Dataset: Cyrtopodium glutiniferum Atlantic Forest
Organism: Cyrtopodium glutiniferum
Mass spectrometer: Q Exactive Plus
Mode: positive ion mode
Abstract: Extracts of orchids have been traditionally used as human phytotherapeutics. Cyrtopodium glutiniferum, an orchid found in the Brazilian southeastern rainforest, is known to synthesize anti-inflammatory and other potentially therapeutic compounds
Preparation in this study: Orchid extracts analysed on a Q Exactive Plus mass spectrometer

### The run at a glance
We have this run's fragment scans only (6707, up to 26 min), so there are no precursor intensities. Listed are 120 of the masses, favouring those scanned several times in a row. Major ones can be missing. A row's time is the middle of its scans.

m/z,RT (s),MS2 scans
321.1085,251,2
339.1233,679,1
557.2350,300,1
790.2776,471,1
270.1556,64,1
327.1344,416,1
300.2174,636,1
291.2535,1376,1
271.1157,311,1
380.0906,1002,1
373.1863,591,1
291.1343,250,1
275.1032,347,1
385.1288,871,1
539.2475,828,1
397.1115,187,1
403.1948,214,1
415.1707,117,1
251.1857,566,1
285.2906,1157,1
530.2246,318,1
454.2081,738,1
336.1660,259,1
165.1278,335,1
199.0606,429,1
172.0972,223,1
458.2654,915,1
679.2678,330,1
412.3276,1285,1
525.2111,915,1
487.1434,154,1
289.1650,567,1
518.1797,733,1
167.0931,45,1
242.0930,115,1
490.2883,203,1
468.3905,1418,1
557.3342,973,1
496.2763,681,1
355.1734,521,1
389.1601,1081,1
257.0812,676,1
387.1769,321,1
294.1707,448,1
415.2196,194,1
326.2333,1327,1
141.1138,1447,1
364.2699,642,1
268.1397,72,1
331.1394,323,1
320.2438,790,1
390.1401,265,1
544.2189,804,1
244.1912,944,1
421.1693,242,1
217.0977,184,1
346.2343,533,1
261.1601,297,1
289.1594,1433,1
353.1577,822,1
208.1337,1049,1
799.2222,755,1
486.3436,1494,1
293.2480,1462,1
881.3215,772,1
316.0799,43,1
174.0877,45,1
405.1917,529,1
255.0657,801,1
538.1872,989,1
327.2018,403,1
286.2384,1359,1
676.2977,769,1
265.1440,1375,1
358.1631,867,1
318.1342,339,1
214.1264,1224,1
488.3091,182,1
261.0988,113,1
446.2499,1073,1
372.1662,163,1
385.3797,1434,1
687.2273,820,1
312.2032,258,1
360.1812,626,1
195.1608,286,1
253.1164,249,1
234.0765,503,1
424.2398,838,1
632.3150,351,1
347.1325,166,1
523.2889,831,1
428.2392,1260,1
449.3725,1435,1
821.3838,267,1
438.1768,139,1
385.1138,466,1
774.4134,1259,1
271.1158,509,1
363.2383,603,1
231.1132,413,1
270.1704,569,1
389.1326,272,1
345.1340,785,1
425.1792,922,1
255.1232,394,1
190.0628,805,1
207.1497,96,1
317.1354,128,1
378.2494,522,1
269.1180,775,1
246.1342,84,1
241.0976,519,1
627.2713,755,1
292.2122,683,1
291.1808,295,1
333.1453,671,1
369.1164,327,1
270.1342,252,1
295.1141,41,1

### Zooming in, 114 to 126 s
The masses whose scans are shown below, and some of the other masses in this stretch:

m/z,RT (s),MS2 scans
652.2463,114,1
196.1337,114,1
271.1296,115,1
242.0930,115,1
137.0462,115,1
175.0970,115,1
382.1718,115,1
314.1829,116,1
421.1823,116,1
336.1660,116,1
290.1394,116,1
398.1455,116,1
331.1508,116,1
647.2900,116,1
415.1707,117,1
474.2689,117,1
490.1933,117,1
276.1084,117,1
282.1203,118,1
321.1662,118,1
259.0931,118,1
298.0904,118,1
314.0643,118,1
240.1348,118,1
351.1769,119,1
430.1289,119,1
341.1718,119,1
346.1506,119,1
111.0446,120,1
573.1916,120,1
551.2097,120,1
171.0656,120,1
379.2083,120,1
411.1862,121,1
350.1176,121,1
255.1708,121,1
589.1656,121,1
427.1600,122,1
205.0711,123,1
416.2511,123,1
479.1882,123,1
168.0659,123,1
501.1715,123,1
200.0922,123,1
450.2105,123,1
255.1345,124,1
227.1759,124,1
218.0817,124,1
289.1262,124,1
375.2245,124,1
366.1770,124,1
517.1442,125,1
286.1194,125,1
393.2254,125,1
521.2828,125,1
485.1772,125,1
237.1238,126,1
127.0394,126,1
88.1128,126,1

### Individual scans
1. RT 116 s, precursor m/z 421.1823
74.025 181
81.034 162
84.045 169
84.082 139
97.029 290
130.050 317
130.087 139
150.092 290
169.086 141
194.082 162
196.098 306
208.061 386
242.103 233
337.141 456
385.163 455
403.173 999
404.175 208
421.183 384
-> Best formula C17H28N2O10 as [M+H]+; not identified further.
Fragment ions: m/z 421.183 precursor; m/z 403.173 C17H27N2O9+ (loss of H2O); m/z 385.163 C17H25N2O8+ (loss of 2 H2O); m/z 337.141 C16H21N2O6+; m/z 242.103 C11H16NO5+ (loss of C6H13NO5); m/z 208.061 C10H10NO4+; m/z 196.098 C10H14NO3+; m/z 194.082 C10H12NO3+; m/z 169.086 C9H13O3+; m/z 150.092 C9H12NO+; m/z 130.087 C6H12NO2+; m/z 130.050 C5H8NO3+; m/z 97.029 C5H5O2+; m/z 84.082 C5H10N+; m/z 84.045 C4H6NO+; m/z 81.034 C5H5O+; m/z 74.025 C2H4NO2+

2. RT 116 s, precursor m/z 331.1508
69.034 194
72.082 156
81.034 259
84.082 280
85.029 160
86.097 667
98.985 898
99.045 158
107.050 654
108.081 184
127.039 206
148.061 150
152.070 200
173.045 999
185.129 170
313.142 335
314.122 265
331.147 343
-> Losses from the precursor: H2O to 313.142. Low-mass fragments fit 127.039 C6H7O3+, 108.081 C7H10N+, 107.050 C7H7O+, 99.045 C5H7O2+, 86.097 C5H12N+, 85.029 C4H5O2+, 84.082 C5H10N+, 81.034 C5H5O+, 72.082 C4H10N+, 69.034 C4H5O+. Often a marker: 86.097 (leucine or isoleucine immonium), 84.082 (lysine or pipecolate immonium); isomers are possible.

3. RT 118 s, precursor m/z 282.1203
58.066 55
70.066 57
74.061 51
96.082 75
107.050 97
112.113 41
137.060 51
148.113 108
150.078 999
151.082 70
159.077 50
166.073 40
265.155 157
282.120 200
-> The ion is C11H16N5O4+.
Fragment ions: m/z 282.120 precursor; m/z 166.073 C6H8N5O+ (loss of C5H8O3); m/z 159.077 C6H11N2O3+ (loss of C5H5N3O); m/z 150.078 C6H8N5+ (loss of C5H8O4); m/z 137.060 C8H9O2+ (loss of C3H7N5O2); m/z 112.113 C7H14N+ (loss of C4H2N4O4); m/z 107.050 C7H7O+ (loss of C4H9N5O3); m/z 96.082 C6H10N+ (loss of C5H6N4O4); m/z 74.061 C3H8NO+; m/z 70.066 C4H8N+; m/z 58.066 C3H8N+

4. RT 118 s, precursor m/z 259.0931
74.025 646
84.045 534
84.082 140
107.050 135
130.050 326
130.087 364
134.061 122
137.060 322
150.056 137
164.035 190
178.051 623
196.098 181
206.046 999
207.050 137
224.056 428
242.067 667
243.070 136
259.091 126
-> The ion is C10H15N2O6+.
Fragment ions: m/z 242.067 C10H12NO6+ (loss of NH3); m/z 224.056 C10H10NO5+ (loss of H2O + NH3); m/z 206.046 C10H8NO4+ (loss of 2 H2O + NH3); m/z 178.051 C9H8NO3+; m/z 164.035 C8H6NO3+; m/z 150.056 C8H8NO2+ (loss of C2H7NO4); m/z 137.060 C8H9O2+ (loss of C2H6N2O4); m/z 134.061 C8H8NO+ (loss of C2H7NO5); m/z 130.087 C6H12NO2+ (loss of C4H3NO4); m/z 130.050 C5H8NO3+ (loss of C5H7NO3); m/z 107.050 C7H7O+ (loss of C3H8N2O5); m/z 84.082 C5H10N+ (loss of C5H5NO6); m/z 84.045 C4H6NO+ (loss of C6H9NO5); m/z 74.025 C2H4NO2+ (loss of C8H11NO4)

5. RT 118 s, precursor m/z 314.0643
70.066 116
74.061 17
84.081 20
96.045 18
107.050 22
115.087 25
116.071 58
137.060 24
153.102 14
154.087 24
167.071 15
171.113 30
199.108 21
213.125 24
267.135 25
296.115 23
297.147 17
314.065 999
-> The ion is C11H17KNO7+. This ion alone may not settle the call.
Fragment ions: m/z 314.065 precursor; m/z 167.071 C9H11O3+ (loss of C2H6KNO4); m/z 154.087 C8H12NO2+ (loss of C3H5KO5); m/z 137.060 C8H9O2+ (loss of C3H8KNO5); m/z 116.071 C5H10NO2+ (loss of C6H7KO5); m/z 107.050 C7H7O+; m/z 96.045 C5H6NO+; m/z 84.081 C5H10N+; m/z 74.061 C3H8NO+; m/z 70.066 C4H8N+

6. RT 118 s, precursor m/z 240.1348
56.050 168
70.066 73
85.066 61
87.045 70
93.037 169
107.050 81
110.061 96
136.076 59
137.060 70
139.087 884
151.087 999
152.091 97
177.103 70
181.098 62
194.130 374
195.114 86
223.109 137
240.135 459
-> Tentative composition C11H18N3O3+.
Fragment ions: m/z 240.135 precursor; m/z 223.109 C11H15N2O3+ (loss of NH3); m/z 195.114 C10H15N2O2+ (loss of CH3NO); m/z 194.130 C10H16N3O+ (loss of CH2O2); m/z 181.098 C9H13N2O2+ (loss of C2H5NO); m/z 177.103 C10H13N2O+ (loss of CH5NO2); m/z 151.087 C8H11N2O+ (loss of C3H7NO2); m/z 139.087 C7H11N2O+ (loss of C4H7NO2); m/z 137.060 C8H9O2+ (loss of C3H9N3O); m/z 136.076 C8H10NO+ (loss of C3H8N2O2); m/z 110.061 C6H8NO+ (loss of C5H10N2O2); m/z 107.050 C7H7O+ (loss of C4H11N3O2); m/z 87.045 C4H7O2+ (loss of C7H11N3O); m/z 85.066 C5H9O+ (loss of C6H9N3O2); m/z 70.066 C4H8N+ (loss of C7H10N2O3); m/z 56.050 C3H6N+ (loss of C8H12N2O3)

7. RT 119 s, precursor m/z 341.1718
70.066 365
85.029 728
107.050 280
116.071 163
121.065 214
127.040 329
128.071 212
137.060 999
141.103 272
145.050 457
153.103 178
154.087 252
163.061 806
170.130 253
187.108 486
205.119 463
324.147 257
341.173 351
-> Best formula C16H24N2O6 as [M+H]+; not identified further.
Fragment ions: m/z 341.173 precursor; m/z 205.119 C8H17N2O4+ (loss of C8H8O2); m/z 187.108 C8H15N2O3+ (loss of C8H10O3); m/z 163.061 C6H11O5+ (loss of C10H14N2O); m/z 154.087 C8H12NO2+ (loss of C8H13NO4); m/z 153.103 C8H13N2O+ (loss of C8H12O5); m/z 145.050 C6H9O4+ (loss of C10H16N2O2); m/z 141.103 C7H13N2O+; m/z 137.060 C8H9O2+; m/z 128.071 C6H10NO2+; m/z 127.040 C6H7O3+; m/z 121.065 C8H9O+; m/z 116.071 C5H10NO2+; m/z 107.050 C7H7O+; m/z 85.029 C4H5O2+; m/z 70.066 C4H8N+

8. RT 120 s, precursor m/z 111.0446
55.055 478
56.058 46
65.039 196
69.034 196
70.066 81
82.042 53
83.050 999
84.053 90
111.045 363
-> C6H7O2+; most likely C6H6O2 as [M+H]+. No structure assigned.
Fragment ions: m/z 111.045 precursor; m/z 83.050 C5H7O+ (loss of CO); m/z 69.034 C4H5O+ (loss of C2H2O); m/z 65.039 C5H5+ (loss of CH2O2); m/z 55.055 C4H7+ (loss of C2O2)
Ranked candidates for C6H6O2 [M+H]+: 2-Furanacetaldehyde, O=CCc1ccco1, p=0.12; Hydroquinone, Oc1ccc(O)cc1, p=0.05; Resorcinol, Oc1cccc(O)c1, p=0.04; 2-(furan-3-yl)acetaldehyde, O=CCc1ccoc1, p=0.03; something else, p=0.76

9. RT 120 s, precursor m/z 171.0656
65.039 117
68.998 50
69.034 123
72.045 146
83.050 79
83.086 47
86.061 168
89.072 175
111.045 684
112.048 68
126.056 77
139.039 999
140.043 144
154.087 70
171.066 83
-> C8H11O4+; most likely C8H10O4 as [M+H]+. No structure assigned.
Fragment ions: m/z 171.066 precursor; m/z 139.039 C7H7O3+ (loss of CH4O); m/z 111.045 C6H7O2+ (loss of C2H4O2); m/z 83.086 C6H11+ (loss of C2O4); m/z 83.050 C5H7O+ (loss of C3H4O3); m/z 69.034 C4H5O+ (loss of C4H6O3); m/z 68.998 C3HO2+ (loss of C5H10O2); m/z 65.039 C5H5+ (loss of C3H6O4)

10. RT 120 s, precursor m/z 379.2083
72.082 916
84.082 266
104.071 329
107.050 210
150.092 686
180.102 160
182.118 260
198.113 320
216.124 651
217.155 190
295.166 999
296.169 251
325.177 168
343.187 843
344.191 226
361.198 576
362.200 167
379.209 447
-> C16H31N2O8+; most likely C16H30N2O8 as [M+H]+. No structure assigned. Class: Carboxylic acids and derivatives.
Fragment ions: m/z 379.209 precursor; m/z 361.198 C16H29N2O7+ (loss of H2O); m/z 343.187 C16H27N2O6+ (loss of 2 H2O); m/z 325.177 C16H25N2O5+ (loss of 3 H2O); m/z 295.166 C15H23N2O4+; m/z 217.155 C10H21N2O3+ (loss of C6H10O5); m/z 216.124 C10H18NO4+ (loss of C6H13NO4); m/z 198.113 C10H16NO3+ (loss of C6H15NO5); m/z 182.118 C10H16NO2+ (loss of C6H15NO6); m/z 180.102 C10H14NO2+; m/z 150.092 C9H12NO+; m/z 107.050 C7H7O+; m/z 104.071 C4H10NO2+; m/z 84.082 C5H10N+; m/z 72.082 C4H10N+
Ranked candidates for C16H30N2O8 [M+H]+: CC(C)C(NC(=O)C(NCC(=O)C(O)C(O)C(O)CO)C(C)C)C(=O)O (in silico), p=0.12; CC(C)C(NC(=O)C(NCC1(O)OC(CO)C(O)C1O)C(C)C)C(=O)O (in silico), p=0.04; something else, p=0.84

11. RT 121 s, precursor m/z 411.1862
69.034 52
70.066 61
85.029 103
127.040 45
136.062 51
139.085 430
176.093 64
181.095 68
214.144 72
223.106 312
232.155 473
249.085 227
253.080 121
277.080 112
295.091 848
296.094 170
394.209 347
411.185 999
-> C16H28N4NaO7+; most likely C16H28N4O7 as [M+Na]+. No structure assigned.
Fragment ions: m/z 411.185 precursor; m/z 295.091 C11H16N2NaO6+ (loss of C5H12N2O); m/z 232.155 C11H22NO4+ (loss of C5H6N3NaO3); m/z 214.144 C11H20NO3+ (loss of C5H8N3NaO4); m/z 181.095 C4H13N4O4+; m/z 176.093 C7H14NO4+; m/z 139.085 C5H12N2NaO+; m/z 136.062 C4H10NO4+; m/z 127.040 C6H7O3+; m/z 85.029 C4H5O2+; m/z 70.066 C4H8N+; m/z 69.034 C4H5O+
Ranked candidates for C16H28N4O7 [M+Na]+: CC(=O)NCCCNC(=O)CC(O)(CC(=O)NCCCNC(C)=O)C(=O)O (in silico), p=0.13; O=CNCCCCNC(=O)CC(O)(CC(=O)NCCCCNC=O)C(=O)O (in silico), p=0.03; something else, p=0.84

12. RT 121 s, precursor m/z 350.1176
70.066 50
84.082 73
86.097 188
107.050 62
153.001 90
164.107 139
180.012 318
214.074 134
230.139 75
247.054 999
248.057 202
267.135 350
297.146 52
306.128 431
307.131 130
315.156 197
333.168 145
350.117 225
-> Tentative composition C16H20N3O4S+.
Fragment ions: m/z 350.117 precursor; m/z 306.128 C15H20N3O2S+ (loss of CO2); m/z 247.054 C12H11N2O2S+ (loss of C4H9NO2); m/z 214.074 C12H10N2O2+•; m/z 180.012 C8H6NO2S+ (loss of C8H14N2O2); m/z 164.107 C10H14NO+ (loss of C6H6N2O3S); m/z 153.001 C7H5O2S+ (loss of C9H15N3O2); m/z 107.050 C7H7O+; m/z 86.097 C5H12N+; m/z 84.082 C5H10N+; m/z 70.066 C4H8N+

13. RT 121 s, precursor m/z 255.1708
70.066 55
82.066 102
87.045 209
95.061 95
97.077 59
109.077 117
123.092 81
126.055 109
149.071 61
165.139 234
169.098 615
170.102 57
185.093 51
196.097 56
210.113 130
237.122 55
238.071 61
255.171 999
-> Tentative composition C13H23N2O3+.
Fragment ions: m/z 255.171 precursor; m/z 210.113 C11H16NO3+ (loss of C2H7N); m/z 196.097 C10H14NO3+ (loss of C3H9N); m/z 185.093 C8H13N2O3+ (loss of C5H10); m/z 169.098 C8H13N2O2+ (loss of C5H10O); m/z 165.139 C10H17N2+ (loss of C3H6O3); m/z 126.055 C6H8NO2+ (loss of C7H15NO); m/z 123.092 C7H11N2+ (loss of C6H12O3); m/z 109.077 C6H9N2+ (loss of C7H14O3); m/z 97.077 C5H9N2+ (loss of C8H14O3); m/z 95.061 C5H7N2+ (loss of C8H16O3); m/z 87.045 C4H7O2+ (loss of C9H16N2O); m/z 82.066 C5H8N+ (loss of C8H15NO3); m/z 70.066 C4H8N+ (loss of C9H15NO3)

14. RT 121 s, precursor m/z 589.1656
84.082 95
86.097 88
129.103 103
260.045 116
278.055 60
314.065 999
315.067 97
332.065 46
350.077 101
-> Tentative composition C22H34KN2O14+. This ion alone may not settle the call.
Fragment ions: m/z 314.065 C11H17KNO7+; m/z 260.045 C12H8N2O5+•; m/z 129.103 C6H13N2O+; m/z 86.097 C5H12N+; m/z 84.082 C5H10N+

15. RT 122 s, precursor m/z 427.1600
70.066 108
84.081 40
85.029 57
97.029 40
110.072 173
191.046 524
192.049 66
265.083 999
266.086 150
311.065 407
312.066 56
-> Comes out with scan 11, and the two masses fit one molecule, C16H28N4O7, as [M+Na]+ there and [M+K]+ here. Without that clue: Low-mass fragments fit 110.072 C5H8N3+, 85.029 C4H5O2+. Often a marker: 110.072 (histidine immonium); isomers are possible.

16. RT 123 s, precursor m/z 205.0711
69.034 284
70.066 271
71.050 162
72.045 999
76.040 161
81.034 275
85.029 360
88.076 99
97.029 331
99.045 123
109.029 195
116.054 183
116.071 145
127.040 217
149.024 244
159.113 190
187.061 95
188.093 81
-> Low-mass fragments fit 127.040 C6H7O3+, 99.045 C5H7O2+, 97.029 C5H5O2+, 85.029 C4H5O2+, 81.034 C5H5O+, 76.040 C2H6NO2+, 72.045 C3H6NO+, 71.050 C4H7O+, 69.034 C4H5O+.

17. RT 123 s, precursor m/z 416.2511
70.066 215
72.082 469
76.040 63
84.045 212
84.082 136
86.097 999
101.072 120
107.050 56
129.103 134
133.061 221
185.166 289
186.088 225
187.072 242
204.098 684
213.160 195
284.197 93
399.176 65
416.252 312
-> C18H34N5O6+; most likely C18H33N5O6 as [M+H]+. No structure assigned. Class: Polypeptides.
Fragment ions: m/z 416.252 precursor; m/z 213.160 C11H21N2O2+; m/z 204.098 C7H14N3O4+; m/z 187.072 C7H11N2O4+; m/z 186.088 C7H12N3O3+; m/z 185.166 C10H21N2O+; m/z 133.061 C4H9N2O3+; m/z 129.103 C6H13N2O+; m/z 107.050 C7H7O+; m/z 101.072 C4H9N2O+; m/z 86.097 C5H12N+; m/z 84.082 C5H10N+; m/z 84.045 C4H6NO+; m/z 76.040 C2H6NO2+; m/z 72.082 C4H10N+; m/z 70.066 C4H8N+

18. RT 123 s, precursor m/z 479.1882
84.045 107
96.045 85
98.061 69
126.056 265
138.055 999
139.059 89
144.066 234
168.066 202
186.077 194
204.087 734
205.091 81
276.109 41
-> [M+H-H2O]+ of C19H32N2O13; probably (NAG)(NAM)-None, CC(=O)NC1C(OC2C(CO)OC(O)C(NC(C)=O)C2OC(C)C(=O)O)OC(CO)C(O)C1O or a near isomer. Class: Organooxygen compounds.
Fragment ions: m/z 276.109 C11H18NO7+; m/z 204.087 C8H14NO5+; m/z 186.077 C8H12NO4+; m/z 168.066 C8H10NO3+; m/z 144.066 C6H10NO3+; m/z 138.055 C7H8NO2+; m/z 126.056 C6H8NO2+; m/z 98.061 C5H8NO+; m/z 96.045 C5H6NO+; m/z 84.045 C4H6NO+
Ranked candidates: (NAG)(NAM)-None, CC(=O)NC1C(OC2C(CO)OC(O)C(NC(C)=O)C2OC(C)C(=O)O)OC(CO)C(O)C1O as [M+H-H2O]+, p=0.24; (NAG)(anNAM)-None, CC(=O)NC1C(OC2C3COC(O3)C(NC(C)=O)C2OC(C)C(=O)O)OC(CO)C(O)C1O as [M+H]+, p=0.07; beta-MurNAc-(1->4)-GlcpNAc, CC(=O)NC1C(O)OC(CO)C(OC2OC(CO)C(O)C(OC(C)C(=O)O)C2NC(C)=O)C1O as [M+H-H2O]+, p=0.07; CC(=O)NC1C(OC(=O)C(C)OC2C(O)C(CO)OC(O)C2NC(C)=O)OC(CO)C(O)C1O as [M+H-H2O]+, p=0.03; something else, p=0.59

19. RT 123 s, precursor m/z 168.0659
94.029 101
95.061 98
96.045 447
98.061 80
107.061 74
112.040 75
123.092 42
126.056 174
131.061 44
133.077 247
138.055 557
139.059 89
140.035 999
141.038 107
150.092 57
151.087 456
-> C8H10NO3+; most likely C8H9NO3 as [M+H]+. No structure assigned.
Fragment ions: m/z 140.035 C6H6NO3+ (loss of C2H4); m/z 138.055 C7H8NO2+ (loss of CH2O); m/z 126.056 C6H8NO2+ (loss of C2H2O); m/z 112.040 C5H6NO2+ (loss of C3H4O); m/z 98.061 C5H8NO+ (loss of C3H2O2); m/z 96.045 C5H6NO+ (loss of C3H4O2); m/z 94.029 C5H4NO+ (loss of C3H6O2)

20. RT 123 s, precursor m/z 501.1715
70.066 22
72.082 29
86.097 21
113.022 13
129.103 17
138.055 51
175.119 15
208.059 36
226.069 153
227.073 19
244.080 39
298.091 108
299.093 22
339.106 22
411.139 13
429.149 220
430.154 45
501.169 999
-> [M+Na]+ of C19H30N2O12, probably (NAG)(anNAM)-None, CC(=O)NC1C(OC2C3COC(O3)C(NC(C)=O)C2OC(C)C(=O)O)OC(CO)C(O)C1O.
Fragment ions: m/z 501.169 precursor; m/z 429.149 C16H26N2NaO10+ (loss of C3H4O2); m/z 411.139 C16H24N2NaO9+ (loss of C3H6O3); m/z 298.091 C11H17NNaO7+; m/z 244.080 C8H15NNaO6+; m/z 226.069 C8H13NNaO5+; m/z 208.059 C8H11NNaO4+; m/z 138.055 C7H8NO2+; m/z 129.103 C6H13N2O+; m/z 113.022 C3H6NaO3+; m/z 86.097 C5H12N+; m/z 72.082 C4H10N+; m/z 70.066 C4H8N+
Ranked candidates for C19H30N2O12 [M+Na]+: (NAG)(anNAM)-None, CC(=O)NC1C(OC2C3COC(O3)C(NC(C)=O)C2OC(C)C(=O)O)OC(CO)C(O)C1O, p=0.74; something else, p=0.26

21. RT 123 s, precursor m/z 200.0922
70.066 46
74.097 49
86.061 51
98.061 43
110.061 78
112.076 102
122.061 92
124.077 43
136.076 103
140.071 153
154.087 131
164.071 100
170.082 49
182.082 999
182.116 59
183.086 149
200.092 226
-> The ion is C9H14NO4+.
Fragment ions: m/z 200.092 precursor; m/z 182.082 C9H12NO3+ (loss of H2O); m/z 170.082 C8H12NO3+ (loss of CH2O); m/z 164.071 C9H10NO2+ (loss of 2 H2O); m/z 154.087 C8H12NO2+ (loss of CH2O2); m/z 140.071 C7H10NO2+ (loss of C2H4O2); m/z 136.076 C8H10NO+ (loss of CH2O2 + H2O); m/z 124.077 C7H10NO+ (loss of C2H4O3); m/z 122.061 C7H8NO+ (loss of C2H6O3); m/z 112.076 C6H10NO+ (loss of C3H4O3); m/z 110.061 C6H8NO+ (loss of C3H6O3); m/z 98.061 C5H8NO+ (loss of C4H6O3); m/z 86.061 C4H8NO+ (loss of C5H6O3); m/z 70.066 C4H8N+ (loss of C5H6O4)

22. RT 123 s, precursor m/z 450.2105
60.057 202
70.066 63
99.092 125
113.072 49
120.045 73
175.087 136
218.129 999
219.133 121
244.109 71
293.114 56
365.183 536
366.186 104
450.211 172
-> Low-mass fragments fit 99.092 C5H11N2+, 70.066 C4H8N+.

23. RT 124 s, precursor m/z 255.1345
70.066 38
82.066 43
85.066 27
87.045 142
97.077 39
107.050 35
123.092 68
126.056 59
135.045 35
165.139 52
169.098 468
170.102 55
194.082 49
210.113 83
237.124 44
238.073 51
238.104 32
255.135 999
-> C12H19N2O4+; most likely C12H18N2O4 as [M+H]+. No structure assigned.
Fragment ions: m/z 255.135 precursor; m/z 237.124 C12H17N2O3+ (loss of H2O); m/z 210.113 C11H16NO3+ (loss of CH3NO); m/z 194.082 C10H12NO3+ (loss of C2H7NO); m/z 169.098 C8H13N2O2+ (loss of C4H6O2); m/z 165.139 C10H17N2+ (loss of C2H2O4); m/z 135.045 C8H7O2+ (loss of C4H12N2O2); m/z 126.056 C6H8NO2+ (loss of C6H11NO2); m/z 123.092 C7H11N2+ (loss of C5H8O4); m/z 107.050 C7H7O+ (loss of C5H12N2O3); m/z 97.077 C5H9N2+ (loss of C7H10O4); m/z 87.045 C4H7O2+ (loss of C8H12N2O2); m/z 85.066 C5H9O+ (loss of C7H10N2O3); m/z 82.066 C5H8N+ (loss of C7H11NO4); m/z 70.066 C4H8N+ (loss of C8H11NO4)
Ranked candidates for C12H18N2O4 [M+H]+: CC(O)C1C(=O)N2C(C(=O)O)=C(CCCN)CC12, p=0.20; Aldosine, O=C(O)C1CCC(C2CCCC(C(=O)O)N2)=CN1, p=0.04; something else, p=0.76

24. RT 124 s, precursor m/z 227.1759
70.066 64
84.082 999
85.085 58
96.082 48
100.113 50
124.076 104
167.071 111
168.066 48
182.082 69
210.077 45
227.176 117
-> C12H23N2O2+; most likely C12H22N2O2 as [M+H]+. No structure assigned.
Fragment ions: m/z 227.176 precursor; m/z 124.076 C7H10NO+ (loss of C5H13NO); m/z 100.113 C6H14N+ (loss of C6H9NO2); m/z 96.082 C6H10N+ (loss of C6H13NO2); m/z 84.082 C5H10N+ (loss of C7H13NO2); m/z 70.066 C4H8N+ (loss of C8H15NO2)

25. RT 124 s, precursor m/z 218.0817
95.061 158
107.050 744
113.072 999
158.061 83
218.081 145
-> The ion is C12H12NO3+. Much of the strong signal is not assigned to this ion.

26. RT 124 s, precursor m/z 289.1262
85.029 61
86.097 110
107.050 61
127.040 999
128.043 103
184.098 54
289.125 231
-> Low-mass fragments fit 107.050 C7H7O+, 86.097 C5H12N+, 85.029 C4H5O2+.

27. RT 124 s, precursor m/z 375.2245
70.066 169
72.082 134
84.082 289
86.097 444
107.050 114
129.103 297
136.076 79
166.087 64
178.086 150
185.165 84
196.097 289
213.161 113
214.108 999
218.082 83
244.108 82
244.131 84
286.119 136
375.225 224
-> Tentative composition C16H31N4O6+. This spectrum alone may not be enough to confirm it.
Fragment ions: m/z 375.225 precursor; m/z 244.131 C10H18N3O4+ (loss of C6H13NO2); m/z 214.108 C10H16NO4+ (loss of C6H15N3O2); m/z 213.161 C11H21N2O2+ (loss of C5H10N2O4); m/z 196.097 C10H14NO3+ (loss of C6H17N3O3); m/z 178.086 C10H12NO2+; m/z 166.087 C9H12NO2+; m/z 136.076 C8H10NO+; m/z 129.103 C6H13N2O+; m/z 107.050 C7H7O+; m/z 86.097 C5H12N+; m/z 84.082 C5H10N+; m/z 72.082 C4H10N+; m/z 70.066 C4H8N+

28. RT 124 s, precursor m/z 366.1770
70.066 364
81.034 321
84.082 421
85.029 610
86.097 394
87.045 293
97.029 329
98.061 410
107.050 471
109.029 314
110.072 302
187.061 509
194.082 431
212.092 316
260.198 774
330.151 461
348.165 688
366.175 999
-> Low-mass fragments fit 110.072 C5H8N3+, 109.029 C6H5O2+, 107.050 C7H7O+, 98.061 C5H8NO+, 97.029 C5H5O2+, 87.045 C4H7O2+, 86.097 C5H12N+, 85.029 C4H5O2+, 84.082 C5H10N+. Often a marker: 110.072 (histidine immonium), 86.097 (leucine or isoleucine immonium), 84.082 (lysine or pipecolate immonium); isomers are possible.

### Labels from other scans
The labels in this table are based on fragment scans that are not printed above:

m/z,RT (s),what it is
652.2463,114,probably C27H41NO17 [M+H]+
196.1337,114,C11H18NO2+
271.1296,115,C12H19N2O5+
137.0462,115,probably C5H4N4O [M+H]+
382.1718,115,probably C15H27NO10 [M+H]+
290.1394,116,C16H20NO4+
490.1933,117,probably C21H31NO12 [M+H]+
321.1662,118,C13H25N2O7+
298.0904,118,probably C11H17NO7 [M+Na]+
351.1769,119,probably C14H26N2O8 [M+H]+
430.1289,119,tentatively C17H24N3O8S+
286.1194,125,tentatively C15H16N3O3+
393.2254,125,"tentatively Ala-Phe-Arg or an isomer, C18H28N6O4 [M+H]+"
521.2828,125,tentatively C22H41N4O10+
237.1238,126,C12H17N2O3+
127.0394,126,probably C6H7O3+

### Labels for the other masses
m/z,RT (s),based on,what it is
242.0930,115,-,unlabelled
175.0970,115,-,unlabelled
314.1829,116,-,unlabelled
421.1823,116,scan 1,probably C17H28N2O10 [M+H]+
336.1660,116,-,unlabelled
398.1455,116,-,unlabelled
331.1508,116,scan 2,unlabelled
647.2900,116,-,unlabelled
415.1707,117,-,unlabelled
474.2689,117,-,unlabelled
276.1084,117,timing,probably [M+H]+ of the molecule that gives 298.0904 (C11H17NO7)
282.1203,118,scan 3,C11H16N5O4+
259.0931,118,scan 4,C10H15N2O6+
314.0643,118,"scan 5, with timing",probably [M+K]+ of the molecule that gives 298.0904 (C11H17NO7)
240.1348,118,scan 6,tentatively C11H18N3O3+
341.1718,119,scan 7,probably C16H24N2O6 [M+H]+
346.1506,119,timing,probably [M+H-2H2O]+ of the molecule that gives 382.1718 (C15H27NO10)
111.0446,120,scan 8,probably C6H6O2 [M+H]+
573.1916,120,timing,probably [2M+Na]+ of the molecule that gives 298.0904 (C11H17NO7)
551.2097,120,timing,probably [2M+H]+ of the molecule that gives 298.0904 (C11H17NO7)
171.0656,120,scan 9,probably C8H10O4 [M+H]+
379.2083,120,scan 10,probably C16H30N2O8 [M+H]+
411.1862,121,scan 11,probably C16H28N4O7 [M+Na]+
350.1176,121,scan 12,tentatively C16H20N3O4S+
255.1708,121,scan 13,tentatively C13H23N2O3+
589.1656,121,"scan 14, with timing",probably [2M+K]+ of the molecule that gives 298.0904 (C11H17NO7)
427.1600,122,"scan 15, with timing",probably [M+K]+ of the molecule that gives 411.1862 (C16H28N4O7)
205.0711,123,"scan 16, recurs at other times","unlabelled (perhaps background, or a peak's tail)"
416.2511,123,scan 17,probably C18H33N5O6 [M+H]+
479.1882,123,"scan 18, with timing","likely (NAG)(NAM)-None or an isomer, C19H32N2O13 [M+H-H2O]+, though it may just be [M+H]+ of the molecule that gives 501.1715 (likely (NAG)(anNAM)-None)"
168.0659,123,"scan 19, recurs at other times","probably C8H9NO3 [M+H]+ (perhaps background, or a peak's tail)"
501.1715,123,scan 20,"likely (NAG)(anNAM)-None, C19H30N2O12 [M+Na]+"
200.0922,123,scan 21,C9H14NO4+
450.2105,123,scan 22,unlabelled
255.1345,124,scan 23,probably C12H18N2O4 [M+H]+
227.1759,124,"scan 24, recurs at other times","probably C12H22N2O2 [M+H]+ (perhaps background, or a peak's tail)"
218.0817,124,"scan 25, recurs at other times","probably C12H12NO3+ (the spectrum may be mixed) (perhaps background, or a peak's tail)"
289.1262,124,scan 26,unlabelled
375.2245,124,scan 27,tentatively C16H31N4O6+
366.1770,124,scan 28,unlabelled
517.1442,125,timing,probably [M+K]+ of the molecule that gives 501.1715 (likely (NAG)(anNAM)-None)
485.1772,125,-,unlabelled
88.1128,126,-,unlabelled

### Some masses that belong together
- At 115 s, 2 masses probably come from one molecule, C15H27NO10: 382.1718 [M+H]+ and 346.1506 [M+H-2H2O]+.
- At 118 s, 6 masses probably come from one molecule, C11H17NO7: 298.0904 [M+Na]+, 276.1084 [M+H]+, 314.0643 [M+K]+, 551.2097 [2M+H]+, 573.1916 [2M+Na]+ and 589.1656 [2M+K]+.
- At 121 s, 2 masses probably come from one molecule, C16H28N4O7: 411.1862 [M+Na]+ and 427.1600 [M+K]+.
- At 123 s, 2 masses probably come from one molecule, likely (NAG)(anNAM)-None (C19H30N2O12): 501.1715 [M+Na]+ and 517.1442 [M+K]+.